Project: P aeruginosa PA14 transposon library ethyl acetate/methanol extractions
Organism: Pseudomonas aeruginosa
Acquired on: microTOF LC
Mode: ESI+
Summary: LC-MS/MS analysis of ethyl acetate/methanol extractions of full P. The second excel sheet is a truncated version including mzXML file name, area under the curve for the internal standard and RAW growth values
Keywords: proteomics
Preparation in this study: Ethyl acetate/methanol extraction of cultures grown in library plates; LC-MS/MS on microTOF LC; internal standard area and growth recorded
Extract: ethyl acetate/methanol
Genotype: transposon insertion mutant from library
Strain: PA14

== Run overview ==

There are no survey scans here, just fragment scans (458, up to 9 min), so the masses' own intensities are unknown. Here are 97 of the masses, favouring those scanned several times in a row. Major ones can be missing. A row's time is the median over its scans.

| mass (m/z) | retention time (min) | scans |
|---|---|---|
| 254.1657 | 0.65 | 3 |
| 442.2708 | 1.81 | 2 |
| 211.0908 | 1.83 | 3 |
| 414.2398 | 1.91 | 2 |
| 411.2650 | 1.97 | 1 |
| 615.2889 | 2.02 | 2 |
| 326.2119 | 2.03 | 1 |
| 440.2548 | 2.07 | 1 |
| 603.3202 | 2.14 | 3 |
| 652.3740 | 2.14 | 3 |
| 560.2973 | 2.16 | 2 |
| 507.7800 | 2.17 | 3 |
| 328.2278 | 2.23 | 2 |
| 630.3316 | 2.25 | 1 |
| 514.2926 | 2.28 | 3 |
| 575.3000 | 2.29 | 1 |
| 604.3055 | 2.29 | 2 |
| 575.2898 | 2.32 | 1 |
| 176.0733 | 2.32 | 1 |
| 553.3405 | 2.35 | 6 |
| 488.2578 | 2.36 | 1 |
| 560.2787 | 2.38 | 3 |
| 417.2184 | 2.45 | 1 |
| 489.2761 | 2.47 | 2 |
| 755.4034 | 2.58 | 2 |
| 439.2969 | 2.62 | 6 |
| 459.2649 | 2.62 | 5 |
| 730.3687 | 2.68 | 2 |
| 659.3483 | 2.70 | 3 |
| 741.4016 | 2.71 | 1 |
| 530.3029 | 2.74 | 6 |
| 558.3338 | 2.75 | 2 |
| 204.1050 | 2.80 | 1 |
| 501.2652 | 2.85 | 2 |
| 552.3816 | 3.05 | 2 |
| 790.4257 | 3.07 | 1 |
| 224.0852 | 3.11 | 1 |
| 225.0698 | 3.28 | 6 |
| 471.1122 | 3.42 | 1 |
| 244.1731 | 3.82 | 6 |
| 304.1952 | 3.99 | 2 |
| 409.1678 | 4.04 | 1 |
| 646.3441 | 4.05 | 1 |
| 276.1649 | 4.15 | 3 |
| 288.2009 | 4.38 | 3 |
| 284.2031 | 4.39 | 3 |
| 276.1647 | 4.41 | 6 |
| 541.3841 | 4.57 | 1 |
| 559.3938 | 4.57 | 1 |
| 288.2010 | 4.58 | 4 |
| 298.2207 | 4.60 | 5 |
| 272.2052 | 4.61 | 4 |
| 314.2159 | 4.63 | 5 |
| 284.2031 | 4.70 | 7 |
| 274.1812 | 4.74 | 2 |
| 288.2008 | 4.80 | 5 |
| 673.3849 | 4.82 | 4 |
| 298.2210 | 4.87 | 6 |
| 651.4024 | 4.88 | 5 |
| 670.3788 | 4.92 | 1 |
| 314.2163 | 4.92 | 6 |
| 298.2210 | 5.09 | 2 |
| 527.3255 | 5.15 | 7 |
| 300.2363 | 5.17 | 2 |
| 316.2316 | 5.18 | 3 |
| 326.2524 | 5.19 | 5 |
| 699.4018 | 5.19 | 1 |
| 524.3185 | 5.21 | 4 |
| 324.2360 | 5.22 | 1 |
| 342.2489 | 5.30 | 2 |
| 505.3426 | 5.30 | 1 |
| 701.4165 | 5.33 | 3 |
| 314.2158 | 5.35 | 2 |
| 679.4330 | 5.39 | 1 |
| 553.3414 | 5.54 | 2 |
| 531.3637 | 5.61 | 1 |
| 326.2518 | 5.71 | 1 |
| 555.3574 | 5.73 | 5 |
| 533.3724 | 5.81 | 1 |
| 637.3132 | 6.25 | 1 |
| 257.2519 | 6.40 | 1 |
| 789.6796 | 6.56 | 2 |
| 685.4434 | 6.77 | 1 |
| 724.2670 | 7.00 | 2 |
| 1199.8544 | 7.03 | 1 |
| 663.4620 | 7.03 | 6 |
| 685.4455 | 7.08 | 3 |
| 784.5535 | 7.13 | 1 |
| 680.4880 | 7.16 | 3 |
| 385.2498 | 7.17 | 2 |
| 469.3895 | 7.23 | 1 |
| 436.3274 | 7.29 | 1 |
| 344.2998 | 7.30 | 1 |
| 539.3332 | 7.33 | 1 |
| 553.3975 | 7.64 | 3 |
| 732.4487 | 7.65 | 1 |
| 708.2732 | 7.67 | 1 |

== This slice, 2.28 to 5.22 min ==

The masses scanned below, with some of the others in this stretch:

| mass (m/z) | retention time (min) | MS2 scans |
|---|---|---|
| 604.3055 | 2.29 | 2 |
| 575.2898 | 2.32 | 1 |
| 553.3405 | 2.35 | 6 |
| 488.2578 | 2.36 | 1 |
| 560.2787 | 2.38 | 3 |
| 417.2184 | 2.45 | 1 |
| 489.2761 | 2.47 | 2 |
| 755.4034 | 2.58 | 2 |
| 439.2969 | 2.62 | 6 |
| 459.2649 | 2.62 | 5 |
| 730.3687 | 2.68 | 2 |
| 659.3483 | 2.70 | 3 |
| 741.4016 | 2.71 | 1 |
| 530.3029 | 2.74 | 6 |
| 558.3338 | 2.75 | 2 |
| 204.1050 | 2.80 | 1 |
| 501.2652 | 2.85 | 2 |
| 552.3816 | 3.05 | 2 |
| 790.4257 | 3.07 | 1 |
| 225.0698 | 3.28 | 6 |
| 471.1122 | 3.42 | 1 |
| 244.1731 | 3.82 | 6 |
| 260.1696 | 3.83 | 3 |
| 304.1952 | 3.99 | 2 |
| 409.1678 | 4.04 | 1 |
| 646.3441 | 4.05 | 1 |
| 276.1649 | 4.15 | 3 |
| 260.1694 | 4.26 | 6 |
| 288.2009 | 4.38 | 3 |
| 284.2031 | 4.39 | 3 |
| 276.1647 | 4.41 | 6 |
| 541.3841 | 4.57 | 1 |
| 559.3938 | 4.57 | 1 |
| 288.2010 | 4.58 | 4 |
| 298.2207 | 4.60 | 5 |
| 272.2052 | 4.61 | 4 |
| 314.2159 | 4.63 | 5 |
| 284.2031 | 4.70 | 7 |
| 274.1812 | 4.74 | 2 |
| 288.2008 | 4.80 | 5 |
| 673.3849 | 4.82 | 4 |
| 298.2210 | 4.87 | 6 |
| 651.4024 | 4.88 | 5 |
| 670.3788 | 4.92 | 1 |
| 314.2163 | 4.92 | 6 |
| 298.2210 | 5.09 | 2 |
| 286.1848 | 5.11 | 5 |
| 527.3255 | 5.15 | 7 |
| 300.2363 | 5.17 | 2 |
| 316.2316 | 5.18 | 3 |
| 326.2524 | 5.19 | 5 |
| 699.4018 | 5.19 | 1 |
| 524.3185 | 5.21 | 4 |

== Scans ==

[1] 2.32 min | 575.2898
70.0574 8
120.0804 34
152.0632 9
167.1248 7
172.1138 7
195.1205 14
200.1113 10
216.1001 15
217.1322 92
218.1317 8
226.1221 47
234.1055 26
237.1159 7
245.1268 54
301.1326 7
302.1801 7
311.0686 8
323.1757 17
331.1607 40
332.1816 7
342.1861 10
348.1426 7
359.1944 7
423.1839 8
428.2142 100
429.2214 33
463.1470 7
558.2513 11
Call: Ion formula probably C27H39N6O8+. A better scan would help confirm this.
Possible structures for C27H38N6O8 [M+H]+ (probability):
  NC(=O)CCC(NC(=O)C1CCCN1C(=O)C1CCCN1C(=O)C(N)Cc1ccccc1)C(=O)NC(CO)C(=O)O, p=48%
  none of these, p=52%
Annotated peaks:
  558.2513 = C27H36N5O8+ (NH3 lost)
  302.1801 = C12H24N5O4+
  237.1159 = C14H13N4+
  226.1221 = C15H16NO+
  217.1322 = C13H17N2O+
  172.1138 = C12H14N+
  120.0804 = C8H10N+

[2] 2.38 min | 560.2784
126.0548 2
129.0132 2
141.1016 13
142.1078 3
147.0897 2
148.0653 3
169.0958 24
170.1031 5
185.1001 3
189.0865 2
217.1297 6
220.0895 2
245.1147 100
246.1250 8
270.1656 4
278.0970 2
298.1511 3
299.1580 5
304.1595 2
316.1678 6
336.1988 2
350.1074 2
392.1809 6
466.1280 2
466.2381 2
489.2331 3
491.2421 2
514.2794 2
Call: [M+H]+ of C27H37N5O8; probably CC(N)C(=O)N1CCCC1C(=O)NC(Cc1ccccc1)C(=O)N1CCCC1C(=O)NC(CCC(=O)O)C(=O)O or a near isomer.
Annotated peaks:
  217.1297 = C8H17N4O3+
  170.1031 = C6H12N5O+
  141.1016 = C7H13N2O+

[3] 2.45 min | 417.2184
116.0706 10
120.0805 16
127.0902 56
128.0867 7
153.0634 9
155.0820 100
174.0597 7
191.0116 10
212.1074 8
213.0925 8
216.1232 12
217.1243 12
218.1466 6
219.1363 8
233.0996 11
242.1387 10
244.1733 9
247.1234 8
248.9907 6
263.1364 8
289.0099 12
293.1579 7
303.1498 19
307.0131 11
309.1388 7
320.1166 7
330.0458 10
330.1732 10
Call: Likely formula C21H28N4O5 ([M+H]+, ion C21H29N4O5+). A better scan would help confirm this.
Possible structures for C21H28N4O5 [M+H]+ (probability):
  NC(Cc1ccccc1)C(=O)N1CCCC1C(=O)NCC(=O)N1CCCC1C(=O)O, p=8%
  O=C(CNC(=O)C1CCCN1)NC(Cc1ccccc1)C(=O)N1CCCC1C(=O)O (in silico), p=4%
  NCC(=O)N1CCCC1C(=O)NC(Cc1ccccc1)C(=O)N1CCCC1C(=O)O (in silico), p=3%
  none of these, p=85%
Annotated peaks:
  330.1732 = C19H24NO4+ (C2H5N3O lost)
  303.1498 = C20H19N2O+
  293.1579 = C14H21N4O3+
  242.1387 = C12H20NO4+
  217.1243 = C14H17O2+
  216.1232 = C10H18NO4+
  213.0925 = C14H13O2+
  212.1074 = C14H14NO+
  155.0820 = C7H11N2O2+
  120.0805 = C8H10N+
  116.0706 = C5H10NO2+

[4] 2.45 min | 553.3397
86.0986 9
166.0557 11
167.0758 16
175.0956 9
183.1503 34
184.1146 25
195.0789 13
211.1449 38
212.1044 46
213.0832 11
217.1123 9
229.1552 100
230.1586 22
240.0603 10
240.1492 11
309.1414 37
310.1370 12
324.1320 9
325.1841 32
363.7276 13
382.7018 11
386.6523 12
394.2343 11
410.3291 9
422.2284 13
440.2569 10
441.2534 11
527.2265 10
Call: Likely formula C26H44N6O7 ([M+H]+, ion C26H45N6O7+). A better scan would help confirm this.
Annotated peaks:
  441.2534 = C24H33N4O4+
  440.2569 = C25H34N3O4+
  422.2284 = C21H32N3O6+
  324.1320 = C13H18N5O5+
  240.1492 = C15H18N3+
  240.0603 = C9H10N3O5+
  229.1552 = C11H21N2O3+
  213.0832 = C4H13N4O6+
  211.1449 = C11H19N2O2+
  183.1503 = C10H19N2O+

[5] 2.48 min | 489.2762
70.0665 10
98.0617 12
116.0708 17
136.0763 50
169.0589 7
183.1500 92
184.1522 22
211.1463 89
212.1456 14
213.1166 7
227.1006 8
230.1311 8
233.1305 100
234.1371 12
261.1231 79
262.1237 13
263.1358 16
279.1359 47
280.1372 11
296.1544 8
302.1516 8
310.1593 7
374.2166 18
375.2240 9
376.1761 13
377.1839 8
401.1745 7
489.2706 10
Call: Likely formula C25H36N4O6 ([M+H]+, ion C25H37N4O6+). A better scan would help confirm this.
Possible structures for C25H36N4O6 [M+H]+ (probability):
  CC(C)CC(N)C(=O)N1CCCC1C(=O)NC(Cc1ccc(O)cc1)C(=O)N1CCCC1C(=O)O, p=24%
  CCC(C)C(N)C(=O)N1CCCC1C(=O)NC(Cc1ccc(O)cc1)C(=O)N1CCCC1C(=O)O (in silico), p=4%
  none of these, p=72%
Annotated peaks:
  489.2706 = C25H37N4O6+ precursor
  401.1745 = C21H25N2O6+ (C4H12N2 lost)
  376.1761 = C20H26NO6+
  310.1593 = C23H20N+
  302.1516 = C16H20N3O3+
  261.1231 = C14H17N2O3+
  230.1311 = C13H16N3O+
  212.1456 = C15H18N+
  183.1500 = C10H19N2O+
  169.0589 = C7H9N2O3+
  136.0763 = C8H10NO+
  116.0708 = C5H10NO2+
  98.0617 = C5H8NO+
  70.0665 = C4H8N+

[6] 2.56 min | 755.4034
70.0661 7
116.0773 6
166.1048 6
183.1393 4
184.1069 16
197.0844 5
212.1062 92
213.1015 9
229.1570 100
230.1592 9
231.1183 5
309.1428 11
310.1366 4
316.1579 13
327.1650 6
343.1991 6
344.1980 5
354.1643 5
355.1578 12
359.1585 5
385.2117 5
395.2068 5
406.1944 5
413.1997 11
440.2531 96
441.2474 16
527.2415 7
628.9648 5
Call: Likely formula C33H54N8O12 ([M+H]+, ion C33H55N8O12+).
Annotated peaks:
  213.1015 = C13H13N2O+
  212.1062 = C14H14NO+
  184.1069 = C8H14N3O2+
  183.1393 = C11H19O2+
  70.0661 = C4H8N+

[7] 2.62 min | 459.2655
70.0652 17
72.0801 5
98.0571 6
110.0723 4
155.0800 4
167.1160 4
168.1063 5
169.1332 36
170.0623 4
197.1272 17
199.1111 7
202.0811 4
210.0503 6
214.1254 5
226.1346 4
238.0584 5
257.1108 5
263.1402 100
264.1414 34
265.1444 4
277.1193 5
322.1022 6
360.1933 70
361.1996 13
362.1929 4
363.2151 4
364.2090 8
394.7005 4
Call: Ion formula probably C24H35N4O5+. A better scan would help confirm this.
Possible structures for C24H34N4O5 [M+H]+ (probability):
  CC(C)C(N)C(=O)N1CCCC1C(=O)N1CCCC1C(=O)NC(Cc1ccccc1)C(=O)O (in silico), p=8%
  CC(C)C(NC(=O)C1CCCN1)C(=O)N1CCCC1C(=O)NC(Cc1ccccc1)C(=O)O (in silico), p=4%
  CC(C)C(N)C(=O)N1CCCC1C(=O)NC(Cc1ccccc1)C(=O)N1CCCC1C(=O)O (in silico), p=3%
  none of these, p=85%
Annotated peaks:
  364.2090 = C20H30NO5+ (C4H5N3 lost)
  360.1933 = C19H26N3O4+ (C5H9NO lost)
  277.1193 = C14H17N2O4+
  257.1108 = C11H17N2O5+
  226.1346 = C14H16N3+
  210.0503 = C8H8N3O4+
  199.1111 = C14H15O+
  197.1272 = C10H17N2O2+
  169.1332 = C9H17N2O+
  167.1160 = C9H15N2O+
  155.0800 = C7H11N2O2+
  72.0801 = C4H10N+
  70.0652 = C4H8N+

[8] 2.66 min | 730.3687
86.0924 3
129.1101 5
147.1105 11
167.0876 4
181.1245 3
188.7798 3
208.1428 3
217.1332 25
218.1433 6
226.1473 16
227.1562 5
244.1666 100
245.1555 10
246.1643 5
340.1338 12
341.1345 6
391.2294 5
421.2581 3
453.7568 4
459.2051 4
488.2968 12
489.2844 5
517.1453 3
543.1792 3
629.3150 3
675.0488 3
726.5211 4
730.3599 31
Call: Ion formula probably C35H52N7O8S+. A better scan would help confirm this.
Possible structures for C35H51N7O8S [M+H]+ (probability):
  CSCCC(NC(=O)C1CCC(=O)N1)C(=O)N1CCCC1C(=O)NC(Cc1ccccc1)C(=O)N1CCCC1C(=O)NC(CCCCN)C(=O)O (in silico), p=10%
  none of these, p=90%
Annotated peaks:
  730.3599 = C35H52N7O8S+ precursor
  218.1433 = C8H20N5S+
  217.1332 = C13H17N2O+

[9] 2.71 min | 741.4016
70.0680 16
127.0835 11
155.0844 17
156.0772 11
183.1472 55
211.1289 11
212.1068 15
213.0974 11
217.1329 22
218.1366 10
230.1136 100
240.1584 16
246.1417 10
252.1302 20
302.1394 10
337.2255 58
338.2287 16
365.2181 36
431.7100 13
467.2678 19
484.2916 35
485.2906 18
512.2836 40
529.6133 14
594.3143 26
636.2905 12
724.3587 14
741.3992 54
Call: Ion formula probably C36H53N8O9+. A better scan would help confirm this.
Possible structures for C36H52N8O9 [M+H]+ (probability):
  CCC(C)C(NC(=O)C1CCCN1C(=O)CNC(=O)C1CCCN1C(=O)C(N)Cc1ccccc1)C(=O)N1CCCC1C(=O)NC(CC(N)=O)C(=O)O, p=39%
  none of these, p=61%
Annotated peaks:
  741.3992 = C36H53N8O9+ precursor
  724.3587 = C36H50N7O9+ (NH3 lost)
  252.1302 = C7H18N5O5+
  217.1329 = C13H17N2O+
  212.1068 = C14H14NO+
  156.0772 = C6H10N3O2+
  155.0844 = C12H11+

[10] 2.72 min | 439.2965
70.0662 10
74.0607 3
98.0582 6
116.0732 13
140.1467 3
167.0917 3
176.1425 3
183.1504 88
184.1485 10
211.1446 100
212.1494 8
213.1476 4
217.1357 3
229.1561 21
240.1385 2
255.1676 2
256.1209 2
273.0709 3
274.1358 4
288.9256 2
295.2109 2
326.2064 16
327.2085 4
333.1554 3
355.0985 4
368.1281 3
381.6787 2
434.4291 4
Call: Likely formula C22H38N4O5 ([M+H]+, ion C22H39N4O5+). A better scan would help confirm this.
Possible structures for C22H38N4O5 [M+H]+ (probability):
  CCC(C)C(N)C(=O)N1CCCC1C(=O)NC(CC(C)C)C(=O)N1CCCC1C(=O)O (in silico), p=5%
  CC(C)CC(N)C(=O)N1CCCC1C(=O)NC(CC(C)C)C(=O)N1CCCC1C(=O)O (in silico), p=4%
  CCC(C)C(NC(=O)C1CCCN1C(=O)C(N)CC(C)C)C(=O)N1CCCC1C(=O)O (in silico), p=3%
  none of these, p=88%
Annotated peaks:
  326.2064 = C16H28N3O4+
  211.1446 = C11H19N2O2+
  183.1504 = C10H19N2O+
  70.0662 = C4H8N+

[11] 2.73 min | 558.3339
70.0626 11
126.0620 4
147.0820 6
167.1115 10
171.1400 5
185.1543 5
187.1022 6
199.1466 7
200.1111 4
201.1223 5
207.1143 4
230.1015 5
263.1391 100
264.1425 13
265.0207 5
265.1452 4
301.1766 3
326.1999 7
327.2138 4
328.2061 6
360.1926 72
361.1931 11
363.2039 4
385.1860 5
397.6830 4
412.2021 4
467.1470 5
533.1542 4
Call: Ion formula probably C29H44N5O6+. A better scan would help confirm this.
Possible structures for C29H43N5O6 [M+H]+ (probability):
  CC(C)C(N)C(=O)NC(C(=O)N1CCCC1C(=O)N1CCCC1C(=O)NC(Cc1ccccc1)C(=O)O)C(C)C, p=42%
  none of these, p=58%
Annotated peaks:
  385.1860 = C20H25N4O4+
  360.1926 = C19H26N3O4+
  327.2138 = C18H31O5+
  265.0207 = C9H5N4O6+
  263.1391 = C14H19N2O3+
  207.1143 = C11H15N2O2+
  201.1223 = C9H17N2O3+
  199.1466 = C15H19+
  185.1543 = C11H21O2+
  147.0820 = C10H11O+

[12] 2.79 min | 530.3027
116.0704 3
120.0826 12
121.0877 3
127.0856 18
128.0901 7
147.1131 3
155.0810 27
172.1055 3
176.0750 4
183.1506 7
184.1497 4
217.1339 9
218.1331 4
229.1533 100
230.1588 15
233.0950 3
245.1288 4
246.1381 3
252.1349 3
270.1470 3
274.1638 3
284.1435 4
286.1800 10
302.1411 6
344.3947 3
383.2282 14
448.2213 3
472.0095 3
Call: [M+H]+ of C27H39N5O6; a weak lead is CCC(C)C(NC(=O)C1CCCN1C(=O)CNC(=O)C1CCCN1C(=O)C(N)Cc1ccccc1)C(=O)O or something close to it. Class: Polypeptides.
Possible structures for C27H39N5O6 [M+H]+ (probability):
  CCC(C)C(NC(=O)C1CCCN1C(=O)CNC(=O)C1CCCN1C(=O)C(N)Cc1ccccc1)C(=O)O, p=36%
  CC(C)CC(NC(=O)C1CCCN1C(=O)CNC(=O)C1CCCN1C(=O)C(N)Cc1ccccc1)C(=O)O (in silico), p=8%
  CCC(C)C(NC(=O)C1CCCN1C(=O)C(Cc1ccccc1)NC(=O)C1CCCN1C(=O)CN)C(=O)O, p=4%
  none of these, p=52%
Annotated peaks:
  383.2282 = C18H31N4O5+
  302.1411 = C17H20NO4+
  286.1800 = C18H24NO2+
  284.1435 = C21H18N+
  245.1288 = C14H17N2O2+
  229.1533 = C11H21N2O3+
  217.1339 = C13H17N2O+
  183.1506 = C10H19N2O+
  155.0810 = C7H11N2O2+
  127.0856 = C6H11N2O+
  120.0826 = C8H10N+

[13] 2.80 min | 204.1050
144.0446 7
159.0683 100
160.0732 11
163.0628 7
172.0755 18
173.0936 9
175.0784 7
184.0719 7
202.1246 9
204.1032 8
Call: Reads as calcium adduct ion (CaC11H18N+).

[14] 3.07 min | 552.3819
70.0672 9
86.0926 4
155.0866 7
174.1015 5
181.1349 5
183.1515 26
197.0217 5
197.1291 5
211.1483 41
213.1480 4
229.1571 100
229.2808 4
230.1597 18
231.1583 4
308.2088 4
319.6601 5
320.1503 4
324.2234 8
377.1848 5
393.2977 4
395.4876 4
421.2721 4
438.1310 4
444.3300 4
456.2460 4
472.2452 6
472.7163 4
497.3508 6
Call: Likely formula C28H49N5O6 ([M+H]+, ion C28H50N5O6+).
Possible structures for C28H49N5O6 [M+H]+ (probability):
  CC(C)CC(N)C(=O)N1CCCC1C(=O)NC(CC(C)C)C(=O)N1CCCC1C(=O)NC(CC(C)C)C(=O)O, p=15%
  CCC(C)C(N)C(=O)N1CCCC1C(=O)NC(C(=O)N1CCCC1C(=O)NC(C(=O)O)C(C)CC)C(C)CC (in silico), p=3%
  none of these, p=82%
Annotated peaks:
  421.2721 = C23H37N2O5+
  324.2234 = C12H30N5O5+
  320.1503 = C17H22NO5+
  213.1480 = C12H21O3+
  211.1483 = C16H19+
  197.1291 = C10H17N2O2+
  181.1349 = C10H17N2O+
  174.1015 = C10H12N3+
  155.0866 = C12H11+

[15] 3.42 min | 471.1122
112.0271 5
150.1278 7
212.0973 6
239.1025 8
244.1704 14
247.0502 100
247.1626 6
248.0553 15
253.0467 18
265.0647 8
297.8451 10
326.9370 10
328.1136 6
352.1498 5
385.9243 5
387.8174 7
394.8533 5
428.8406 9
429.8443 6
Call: Ion formula probably C26H16N4NaO4+. A better scan would help confirm this.
Annotated peaks:
  328.1136 = C25H14N+

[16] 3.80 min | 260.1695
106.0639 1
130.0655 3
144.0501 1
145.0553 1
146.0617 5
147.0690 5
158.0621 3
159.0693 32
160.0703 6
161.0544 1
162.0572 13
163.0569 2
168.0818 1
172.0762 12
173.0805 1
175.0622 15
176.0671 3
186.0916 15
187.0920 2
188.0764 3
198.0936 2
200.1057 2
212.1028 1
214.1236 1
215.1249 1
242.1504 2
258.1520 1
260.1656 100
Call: Reads as calcium adduct ion (CaC15H26N+).

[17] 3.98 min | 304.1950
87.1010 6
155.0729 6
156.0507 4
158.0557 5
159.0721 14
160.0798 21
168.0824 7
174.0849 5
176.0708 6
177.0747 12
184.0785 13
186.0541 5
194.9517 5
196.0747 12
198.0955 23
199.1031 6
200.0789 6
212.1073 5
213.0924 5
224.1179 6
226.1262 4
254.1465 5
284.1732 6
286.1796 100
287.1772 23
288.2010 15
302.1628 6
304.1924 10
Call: Ion formula probably C18H26NO3+. A better scan would help confirm this. Some main peaks are unassigned, so the spectrum may be mixed.

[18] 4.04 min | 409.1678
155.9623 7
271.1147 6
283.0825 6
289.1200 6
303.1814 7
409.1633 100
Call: Ion formula probably C22H26NaO6+. A better scan would help confirm this.

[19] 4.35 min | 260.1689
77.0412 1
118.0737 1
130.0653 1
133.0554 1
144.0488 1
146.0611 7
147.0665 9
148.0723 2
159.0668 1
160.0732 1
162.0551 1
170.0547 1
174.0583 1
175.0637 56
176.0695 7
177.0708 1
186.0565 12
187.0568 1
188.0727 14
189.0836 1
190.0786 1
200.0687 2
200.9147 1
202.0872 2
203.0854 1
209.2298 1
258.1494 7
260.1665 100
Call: Likely formula C16H21NO2 ([M+H]+, ion C16H22NO2+).
Possible structures for C16H21NO2 [M+H]+ (probability):
  2-heptyl-3-hydroxy-4(1H)-Quinolone, CCCCCCCc1nc2ccccc2c(O)c1O, p=25%
  none of these, p=75%
Annotated peaks:
  260.1665 = C16H22NO2+ precursor
  188.0727 = C11H10NO2+ (C5H12 lost)
  146.0611 = C9H8NO+

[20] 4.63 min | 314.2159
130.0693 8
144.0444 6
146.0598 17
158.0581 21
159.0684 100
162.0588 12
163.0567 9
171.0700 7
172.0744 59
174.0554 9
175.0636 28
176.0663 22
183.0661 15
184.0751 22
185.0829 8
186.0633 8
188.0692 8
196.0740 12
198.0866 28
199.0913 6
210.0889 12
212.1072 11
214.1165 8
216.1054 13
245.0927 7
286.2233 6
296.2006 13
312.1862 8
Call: Likely formula C20H27NO2 ([M+H]+, ion C20H28NO2+). Class: Quinolines and derivatives.
Annotated peaks:
  296.2006 = C20H26NO+ (H2O lost)
  212.1072 = C14H14NO+
  188.0692 = C11H10NO2+
  184.0751 = C12H10NO+
  174.0554 = C10H8NO2+
  172.0744 = C11H10NO+
  146.0598 = C9H8NO+
  144.0444 = C9H6NO+

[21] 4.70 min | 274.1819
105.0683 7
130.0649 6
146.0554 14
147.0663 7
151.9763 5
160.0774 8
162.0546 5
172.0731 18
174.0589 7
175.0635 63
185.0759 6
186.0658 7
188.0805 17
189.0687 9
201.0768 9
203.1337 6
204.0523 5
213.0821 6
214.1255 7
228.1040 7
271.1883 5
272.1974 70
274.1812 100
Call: Ion formula probably C17H24NO2+. A better scan would help confirm this.

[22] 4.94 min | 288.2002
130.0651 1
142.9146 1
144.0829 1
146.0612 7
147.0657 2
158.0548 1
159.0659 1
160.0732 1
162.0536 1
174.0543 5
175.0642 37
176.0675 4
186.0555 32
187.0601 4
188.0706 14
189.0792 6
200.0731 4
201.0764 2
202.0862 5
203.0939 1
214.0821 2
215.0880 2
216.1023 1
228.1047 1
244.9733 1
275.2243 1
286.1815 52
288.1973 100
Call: Reads as calcium adduct ion (CaC17H30N+).

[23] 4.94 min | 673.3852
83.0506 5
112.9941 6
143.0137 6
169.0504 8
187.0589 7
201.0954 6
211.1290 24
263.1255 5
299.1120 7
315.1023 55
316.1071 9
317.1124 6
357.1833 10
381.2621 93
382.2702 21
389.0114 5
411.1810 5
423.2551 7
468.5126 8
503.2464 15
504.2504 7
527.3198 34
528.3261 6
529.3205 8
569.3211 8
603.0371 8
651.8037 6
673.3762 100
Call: [M+Na]+ of C32H58O13; a weak lead is Rha-Rha-C10-C10, CCCCCCCC(CC(=O)O)OC(=O)CC(CCCCCCC)OC1OC(C)C(O)C(O)C1OC1OC(C)C(O)C(O)C1O or something close to it. Class: Fatty Acyls.
Annotated peaks:
  673.3762 = C32H58NaO13+ precursor
  569.3211 = C26H49O13+
  527.3198 = C26H48NaO9+
  423.2551 = C20H39O9+
  411.1810 = C15H32NaO11+
  211.1290 = C10H20NaO3+
  169.0504 = C8H9O4+
  83.0506 = C5H7O+

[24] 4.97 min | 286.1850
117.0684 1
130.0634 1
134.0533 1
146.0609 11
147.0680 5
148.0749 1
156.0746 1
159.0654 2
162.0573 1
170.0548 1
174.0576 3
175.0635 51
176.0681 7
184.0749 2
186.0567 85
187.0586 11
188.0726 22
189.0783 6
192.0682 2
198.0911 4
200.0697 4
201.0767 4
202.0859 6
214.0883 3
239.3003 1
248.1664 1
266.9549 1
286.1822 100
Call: Reads as calcium adduct ion (CaC15H29NNa+).

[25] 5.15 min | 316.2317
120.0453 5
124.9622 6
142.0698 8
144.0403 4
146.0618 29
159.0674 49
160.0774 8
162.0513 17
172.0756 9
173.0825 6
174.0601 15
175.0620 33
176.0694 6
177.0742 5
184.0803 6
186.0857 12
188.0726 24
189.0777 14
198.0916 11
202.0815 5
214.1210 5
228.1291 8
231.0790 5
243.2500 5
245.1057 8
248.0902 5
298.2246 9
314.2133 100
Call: Ion formula probably C20H30NO2+.

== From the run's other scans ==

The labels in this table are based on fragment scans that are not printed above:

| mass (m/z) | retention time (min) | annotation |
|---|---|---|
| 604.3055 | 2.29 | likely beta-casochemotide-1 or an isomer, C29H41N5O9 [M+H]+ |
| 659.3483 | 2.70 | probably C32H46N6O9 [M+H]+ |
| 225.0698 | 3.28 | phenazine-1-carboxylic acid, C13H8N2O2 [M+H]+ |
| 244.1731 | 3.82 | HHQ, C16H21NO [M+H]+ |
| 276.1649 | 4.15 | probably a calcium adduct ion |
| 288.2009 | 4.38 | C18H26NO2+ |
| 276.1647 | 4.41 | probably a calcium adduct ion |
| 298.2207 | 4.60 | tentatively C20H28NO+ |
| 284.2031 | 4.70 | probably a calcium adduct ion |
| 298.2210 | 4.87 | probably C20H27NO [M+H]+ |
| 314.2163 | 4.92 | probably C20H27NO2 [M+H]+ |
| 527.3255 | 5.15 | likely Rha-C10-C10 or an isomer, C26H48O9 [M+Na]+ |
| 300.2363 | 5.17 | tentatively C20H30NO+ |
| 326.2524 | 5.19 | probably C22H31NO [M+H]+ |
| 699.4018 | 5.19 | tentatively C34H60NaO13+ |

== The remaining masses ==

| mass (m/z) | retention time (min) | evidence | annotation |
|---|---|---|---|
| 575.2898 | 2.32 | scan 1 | tentatively C27H39N6O8+ |
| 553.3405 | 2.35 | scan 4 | probably C26H44N6O7 [M+H]+ |
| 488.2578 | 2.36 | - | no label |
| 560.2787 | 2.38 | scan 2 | likely CC(N)C(=O)N1CCCC1C(=O)NC(Cc1ccccc1)C(=O)N1CCCC1C(=O)NC(CCC(=O)O)C(=O)O or an isomer, C27H37N5O8 [M+H]+ |
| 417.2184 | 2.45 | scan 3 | probably C21H28N4O5 [M+H]+ |
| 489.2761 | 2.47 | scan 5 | probably C25H36N4O6 [M+H]+ |
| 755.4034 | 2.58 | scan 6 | probably C33H54N8O12 [M+H]+ |
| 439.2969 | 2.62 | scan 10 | probably C22H38N4O5 [M+H]+ |
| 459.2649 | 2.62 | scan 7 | tentatively C24H35N4O5+ |
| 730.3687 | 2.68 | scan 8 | tentatively C35H52N7O8S+ |
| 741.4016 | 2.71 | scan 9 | tentatively C36H53N8O9+ |
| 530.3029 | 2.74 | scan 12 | tentatively CCC(C)C(NC(=O)C1CCCN1C(=O)CNC(=O)C1CCCN1C(=O)C(N)Cc1ccccc1)C(=O)O or an isomer, C27H39N5O6 [M+H]+ |
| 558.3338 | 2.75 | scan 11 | tentatively C29H44N5O6+ |
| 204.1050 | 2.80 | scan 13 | probably a calcium adduct ion |
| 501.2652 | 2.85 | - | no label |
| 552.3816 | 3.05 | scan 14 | probably C28H49N5O6 [M+H]+ |
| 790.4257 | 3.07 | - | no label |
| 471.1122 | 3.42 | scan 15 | tentatively C26H16N4NaO4+ |
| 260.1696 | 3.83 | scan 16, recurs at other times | probably a calcium adduct ion (perhaps background, or a peak's tail) |
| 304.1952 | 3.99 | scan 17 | tentatively C18H26NO3+ (the spectrum may be mixed) |
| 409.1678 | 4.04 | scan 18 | tentatively C22H26NaO6+ |
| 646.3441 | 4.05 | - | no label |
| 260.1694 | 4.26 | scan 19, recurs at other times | probably C16H21NO2 [M+H]+ (perhaps background, or a peak's tail) |
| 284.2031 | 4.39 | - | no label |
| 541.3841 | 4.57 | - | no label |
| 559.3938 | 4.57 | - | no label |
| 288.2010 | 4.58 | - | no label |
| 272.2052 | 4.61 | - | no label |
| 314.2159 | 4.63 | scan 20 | probably C20H27NO2 [M+H]+ |
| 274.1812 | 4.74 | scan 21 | tentatively C17H24NO2+ |
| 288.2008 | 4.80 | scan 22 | probably a calcium adduct ion |
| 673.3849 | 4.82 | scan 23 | tentatively Rha-Rha-C10-C10 or an isomer, C32H58O13 [M+Na]+ |
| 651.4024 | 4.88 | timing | probably [M+H]+ of the molecule that gives 673.3849 (tentatively Rha-Rha-C10-C10 or an isomer) |
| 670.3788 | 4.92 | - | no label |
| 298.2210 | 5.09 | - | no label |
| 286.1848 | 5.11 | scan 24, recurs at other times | probably a calcium adduct ion (perhaps background, or a peak's tail) |
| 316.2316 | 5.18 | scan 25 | tentatively C20H30NO2+ |
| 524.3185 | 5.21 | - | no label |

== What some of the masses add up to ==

- At 4.82 min, 2 masses probably come from one molecule, tentatively Rha-Rha-C10-C10 or an isomer (C32H58O13): 673.3849 [M+Na]+ and 651.4024 [M+H]+.